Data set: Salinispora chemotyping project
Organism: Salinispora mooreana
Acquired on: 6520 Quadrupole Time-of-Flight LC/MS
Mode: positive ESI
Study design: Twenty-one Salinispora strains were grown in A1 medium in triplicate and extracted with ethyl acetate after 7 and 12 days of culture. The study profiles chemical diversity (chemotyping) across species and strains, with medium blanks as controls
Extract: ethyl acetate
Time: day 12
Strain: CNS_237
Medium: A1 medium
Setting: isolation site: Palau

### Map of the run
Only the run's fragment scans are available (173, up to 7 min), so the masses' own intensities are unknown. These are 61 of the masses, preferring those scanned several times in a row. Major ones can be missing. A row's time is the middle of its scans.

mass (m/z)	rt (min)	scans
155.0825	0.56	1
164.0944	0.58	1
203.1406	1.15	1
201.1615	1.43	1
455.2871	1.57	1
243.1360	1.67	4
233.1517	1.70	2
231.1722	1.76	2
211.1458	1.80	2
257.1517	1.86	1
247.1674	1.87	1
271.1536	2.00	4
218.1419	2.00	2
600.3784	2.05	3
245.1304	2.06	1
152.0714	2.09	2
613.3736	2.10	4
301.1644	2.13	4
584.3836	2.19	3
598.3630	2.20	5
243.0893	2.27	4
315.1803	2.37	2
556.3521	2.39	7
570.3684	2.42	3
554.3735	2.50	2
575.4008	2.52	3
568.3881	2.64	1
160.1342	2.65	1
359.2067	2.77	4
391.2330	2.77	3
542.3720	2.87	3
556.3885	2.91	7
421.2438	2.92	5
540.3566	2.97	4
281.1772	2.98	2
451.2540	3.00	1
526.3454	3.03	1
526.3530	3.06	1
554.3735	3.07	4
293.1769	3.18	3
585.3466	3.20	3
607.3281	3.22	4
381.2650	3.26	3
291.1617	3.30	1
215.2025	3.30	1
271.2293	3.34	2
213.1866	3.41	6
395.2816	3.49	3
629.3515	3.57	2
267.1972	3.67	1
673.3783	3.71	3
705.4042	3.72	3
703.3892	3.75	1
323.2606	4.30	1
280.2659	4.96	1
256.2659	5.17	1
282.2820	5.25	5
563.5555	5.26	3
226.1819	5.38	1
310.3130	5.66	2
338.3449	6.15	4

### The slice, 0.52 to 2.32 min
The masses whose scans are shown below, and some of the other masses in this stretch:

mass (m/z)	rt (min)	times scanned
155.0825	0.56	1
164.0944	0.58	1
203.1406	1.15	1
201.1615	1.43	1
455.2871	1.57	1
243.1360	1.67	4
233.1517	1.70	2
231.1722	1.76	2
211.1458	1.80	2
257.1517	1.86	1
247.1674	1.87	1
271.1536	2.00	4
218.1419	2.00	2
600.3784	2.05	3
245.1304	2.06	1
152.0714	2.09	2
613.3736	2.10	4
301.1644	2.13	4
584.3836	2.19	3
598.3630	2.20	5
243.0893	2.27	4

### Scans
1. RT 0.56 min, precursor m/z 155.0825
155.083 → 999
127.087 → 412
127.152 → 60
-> Tentative composition C7H11N2O2+. A better scan would help confirm this. (p = 0.75).
Fragment ions:
  127.087 = C6H11N2O+ (CO lost)
  155.083 = C7H11N2O2+ precursor

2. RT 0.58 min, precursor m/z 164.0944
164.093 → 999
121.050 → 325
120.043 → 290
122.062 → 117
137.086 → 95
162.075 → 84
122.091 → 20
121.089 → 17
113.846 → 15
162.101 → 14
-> Likely 6-dimethylaminopurine, CN(C)c1ncnc2nc[nH]c12 (C7H9N5, [M+H]+). A better scan would help confirm this. (p = 0.76).
Fragment ions:
  120.043 = C5H4N4+•
  121.050 = C5H5N4+ (C2H5N lost)
  164.093 = C7H10N5+ precursor
Possible structures for C7H9N5 [M+H]+ (probability):
  0.76 6-dimethylaminopurine, CN(C)c1ncnc2nc[nH]c12
  0.24 something else

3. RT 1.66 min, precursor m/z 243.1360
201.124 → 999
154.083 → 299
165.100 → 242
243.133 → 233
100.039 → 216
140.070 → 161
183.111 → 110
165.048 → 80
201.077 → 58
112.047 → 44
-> C11H19N2O4+; most likely C11H18N2O4 as [M+H]+. No structure assigned. A better scan would help confirm this. (p = 0.72).
Fragment ions:
  100.039 = C4H6NO2+
  140.070 = C7H10NO2+
  201.124 = C9H17N2O3+ (C2H2O lost)
  243.133 = C11H19N2O4+ precursor

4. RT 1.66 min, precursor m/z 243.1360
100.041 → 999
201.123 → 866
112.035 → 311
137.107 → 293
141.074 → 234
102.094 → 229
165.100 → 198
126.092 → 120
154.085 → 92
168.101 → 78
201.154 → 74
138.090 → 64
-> Tentative composition C11H19N2O4+. A better scan would help confirm this. Much of the strong signal is not assigned to this ion.

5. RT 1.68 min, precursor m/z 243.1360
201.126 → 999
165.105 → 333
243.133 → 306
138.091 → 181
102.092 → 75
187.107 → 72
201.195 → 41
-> Tentative composition C11H19N2O4+. A better scan would help confirm this. Much of the strong signal is not assigned to this ion.

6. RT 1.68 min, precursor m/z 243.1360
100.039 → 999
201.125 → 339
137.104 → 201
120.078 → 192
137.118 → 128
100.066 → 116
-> [M+H]+ of C11H18N2O4; best candidate, uncertain: UNII-73HDP58ZFK, CC(=O)N(O)CCCCCN1C(=O)CCC1=O. A better scan would help confirm this. (p = 0.55).
Fragment ions:
  100.039 = C4H6NO2+
Possible structures for C11H18N2O4 [M+H]+ (probability):
  0.55 UNII-73HDP58ZFK, CC(=O)N(O)CCCCCN1C(=O)CCC1=O
  0.45 something else

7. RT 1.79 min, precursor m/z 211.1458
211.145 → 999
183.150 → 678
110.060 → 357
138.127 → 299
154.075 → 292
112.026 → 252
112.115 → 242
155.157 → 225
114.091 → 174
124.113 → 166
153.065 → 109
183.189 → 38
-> Likely Cyclo(proline-leucine), CC(C)CC1NC(=O)C2CCCN2C1=O or a close isomer (C11H18N2O2, [M+H]+). (p = 0.74). Likely class: Carboxylic acids and derivatives.
Fragment ions:
  110.060 = C6H8NO+
  112.026 = C4H4N2O2+•
  114.091 = C6H12NO+ (C5H7NO lost)
  124.113 = C8H14N+ (C3H5NO2 lost)
  138.127 = C9H16N+ (C2H3NO2 lost)
  153.065 = C7H9N2O2+ (C4H10 lost)
  154.075 = C7H10N2O2+•
  183.150 = C10H19N2O+ (CO lost)
  211.145 = C11H19N2O2+ precursor

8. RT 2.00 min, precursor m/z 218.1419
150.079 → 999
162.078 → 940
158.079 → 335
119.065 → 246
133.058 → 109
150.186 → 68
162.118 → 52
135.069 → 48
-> Ion formula C11H16N5+; adduct and structure open. A better scan would help confirm this. Much of the strong signal is not assigned to this ion.

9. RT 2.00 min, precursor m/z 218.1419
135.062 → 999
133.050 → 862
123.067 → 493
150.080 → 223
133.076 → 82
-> C11H16N5+; most likely C11H15N5 as [M+H]+. No structure assigned. A better scan would help confirm this. (p = 0.81).
Fragment ions:
  123.067 = C5H7N4+ (C6H9N lost)
  133.050 = C6H5N4+ (C5H11N lost)
  133.076 = C8H9N2+ (C3H7N3 lost)
Possible structures for C11H15N5 [M+H]+ (probability):
  0.36 9-methyl-N-(3-methylbut-2-enyl)purin-6-amine, CC(C)=CCNc1ncnc2c1ncn2C
  0.18 CC(C)=CCNc1ncnc2c1cnn2C
  0.11 7-methyl-N-(3-methylbut-2-enyl)purin-6-amine, CC(C)=CCNc1ncnc2ncn(C)c12
  0.35 something else

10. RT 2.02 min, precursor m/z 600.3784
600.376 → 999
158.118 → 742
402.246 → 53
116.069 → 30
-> Ranked ion formulas (unconfirmed): C31H54NO10+, score 0.11. Fragments with one fitting formula: 158.118 C8H16NO2+.

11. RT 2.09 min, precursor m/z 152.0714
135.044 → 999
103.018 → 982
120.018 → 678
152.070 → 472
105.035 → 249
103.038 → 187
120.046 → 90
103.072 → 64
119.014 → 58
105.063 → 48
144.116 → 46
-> Tentative composition C8H10NO2+. A better scan would help confirm this. (p = 0.89).
Fragment ions:
  135.044 = C8H7O2+ (NH3 lost)
  152.070 = C8H10NO2+ precursor

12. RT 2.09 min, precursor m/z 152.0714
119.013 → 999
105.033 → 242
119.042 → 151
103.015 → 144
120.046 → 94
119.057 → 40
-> Tentative composition C8H10NO2+. Much of the strong signal is not assigned to this ion.

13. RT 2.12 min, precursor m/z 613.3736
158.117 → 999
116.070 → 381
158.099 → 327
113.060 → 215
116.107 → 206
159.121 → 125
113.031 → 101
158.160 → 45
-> Ranked ion formulas (unconfirmed): C28H57N2O10S+, score 0.63. Assuming C28H57N2O10S+: assigned ions: 158.117 C8H16NO2+, 158.099 C8H16NS+, 116.107 C6H14NO+, 116.070 C5H10NO2+, 113.060 C6H9O2+.

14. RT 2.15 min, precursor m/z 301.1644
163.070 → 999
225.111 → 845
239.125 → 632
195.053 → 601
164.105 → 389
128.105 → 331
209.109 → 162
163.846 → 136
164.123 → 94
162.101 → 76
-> C11H21N6O4+; most likely C11H20N6O4 as [M+H]+. No structure assigned. A better scan would help confirm this. (p = 0.85).
Fragment ions:
  162.101 = C9H12N3+
  163.070 = C5H11N2O4+
  239.125 = C9H15N6O2+ (C2H6O2 lost)
Possible structures (probability):
  0.15 COCNc1nc(N(CO)COC)nc(N(CO)COC)n1 as [M+H-H2O]+
  0.06 COCNc1nc(NC(C)=O)nc(N(COC)COC)n1 as [M+H]+
  0.05 COCN(CO)c1nc(NCO)nc(N(COC)COC)n1 as [M+H-H2O]+
  0.03 COCNc1nc(N(C)COC)nc(N(C=O)COC)n1 as [M+H]+
  0.71 something else

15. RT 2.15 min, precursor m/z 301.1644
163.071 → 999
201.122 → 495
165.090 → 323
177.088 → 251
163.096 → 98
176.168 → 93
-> C11H21N6O4+; most likely C11H20N6O4 as [M+H]+. No structure assigned. A better scan would help confirm this. (p = 0.83).
Fragment ions:
  163.071 = C5H11N2O4+
  177.088 = C9H11N3O+•
  201.122 = C9H17N2O3+
Possible structures (probability):
  0.15 COCNc1nc(N(CO)COC)nc(N(CO)COC)n1 as [M+H-H2O]+
  0.06 COCNc1nc(NC(C)=O)nc(N(COC)COC)n1 as [M+H]+
  0.05 COCN(CO)c1nc(NCO)nc(N(COC)COC)n1 as [M+H-H2O]+
  0.03 COCNc1nc(N(C)COC)nc(N(C=O)COC)n1 as [M+H]+
  0.71 something else

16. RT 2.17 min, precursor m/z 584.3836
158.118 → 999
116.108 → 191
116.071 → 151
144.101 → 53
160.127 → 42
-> Fragments with one fitting formula: 158.118 C8H16NO2+, 116.108 C6H14NO+, 116.071 C5H10NO2+.

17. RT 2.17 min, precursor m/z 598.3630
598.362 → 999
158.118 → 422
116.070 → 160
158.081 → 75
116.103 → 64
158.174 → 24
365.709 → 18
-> Fragments with one fitting formula: 158.118 C8H16NO2+, 116.070 C5H10NO2+.

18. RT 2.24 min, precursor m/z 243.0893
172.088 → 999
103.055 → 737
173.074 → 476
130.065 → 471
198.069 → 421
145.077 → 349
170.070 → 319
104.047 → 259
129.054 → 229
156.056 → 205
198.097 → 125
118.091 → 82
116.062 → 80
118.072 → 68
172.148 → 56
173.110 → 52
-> [M+H]+ of C12H10N4O2; best candidate, uncertain: lumichrome, Cc1cc2nc3[nH]c(=O)[nH]c(=O)c3nc2cc1C. A better scan would help confirm this. (p = 0.67).
Fragment ions:
  103.055 = C8H7+
  130.065 = C9H8N+
  145.077 = C9H9N2+ (C3H2N2O2 lost)
  156.056 = C9H6N3+ (C3H5NO2 lost)
  172.088 = C10H10N3+ (C2HNO2 lost)
Possible structures for C12H10N4O2 [M+H]+ (probability):
  0.67 lumichrome, Cc1cc2nc3[nH]c(=O)[nH]c(=O)c3nc2cc1C
  0.05 6,8-dimethyl-1H-benzo[g]pteridine-2,4-dione, Cc1cc(C)c2nc3c(=O)[nH]c(=O)[nH]c3nc2c1
  0.04 6,9-dimethyl-1H-benzo[g]pteridine-2,4-dione, Cc1ccc(C)c2nc3c(=O)[nH]c(=O)[nH]c3nc12
  0.24 something else

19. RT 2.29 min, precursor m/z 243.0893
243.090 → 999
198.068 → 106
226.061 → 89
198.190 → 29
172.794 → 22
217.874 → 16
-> Tentative composition C11H16ClN2O2+. (p = 0.55).
Fragment ions:
  198.068 = C10H13ClNO+ (CH3NO lost)
  226.061 = C11H13ClNO2+ (NH3 lost)
  243.090 = C11H16ClN2O2+ precursor

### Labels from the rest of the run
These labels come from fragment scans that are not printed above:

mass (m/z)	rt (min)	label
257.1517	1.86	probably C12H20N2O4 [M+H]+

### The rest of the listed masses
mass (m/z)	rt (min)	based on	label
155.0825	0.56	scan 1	tentatively C7H11N2O2+
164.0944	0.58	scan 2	likely 6-dimethylaminopurine, C7H9N5 [M+H]+
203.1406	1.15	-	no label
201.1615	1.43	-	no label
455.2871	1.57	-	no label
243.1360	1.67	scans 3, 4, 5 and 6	tentatively UNII-73HDP58ZFK, C11H18N2O4 [M+H]+
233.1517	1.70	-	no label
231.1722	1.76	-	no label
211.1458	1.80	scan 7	likely Cyclo(proline-leucine) or an isomer, C11H18N2O2 [M+H]+
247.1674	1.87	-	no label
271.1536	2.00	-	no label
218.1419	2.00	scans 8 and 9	probably C11H15N5 [M+H]+
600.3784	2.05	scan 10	no label
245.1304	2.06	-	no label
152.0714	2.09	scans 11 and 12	tentatively C8H10NO2+
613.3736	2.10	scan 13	no label
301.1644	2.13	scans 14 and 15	probably C11H20N6O4 [M+H]+
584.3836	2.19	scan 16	no label
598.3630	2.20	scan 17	no label
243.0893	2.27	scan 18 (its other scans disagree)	tentatively lumichrome, C12H10N4O2 [M+H]+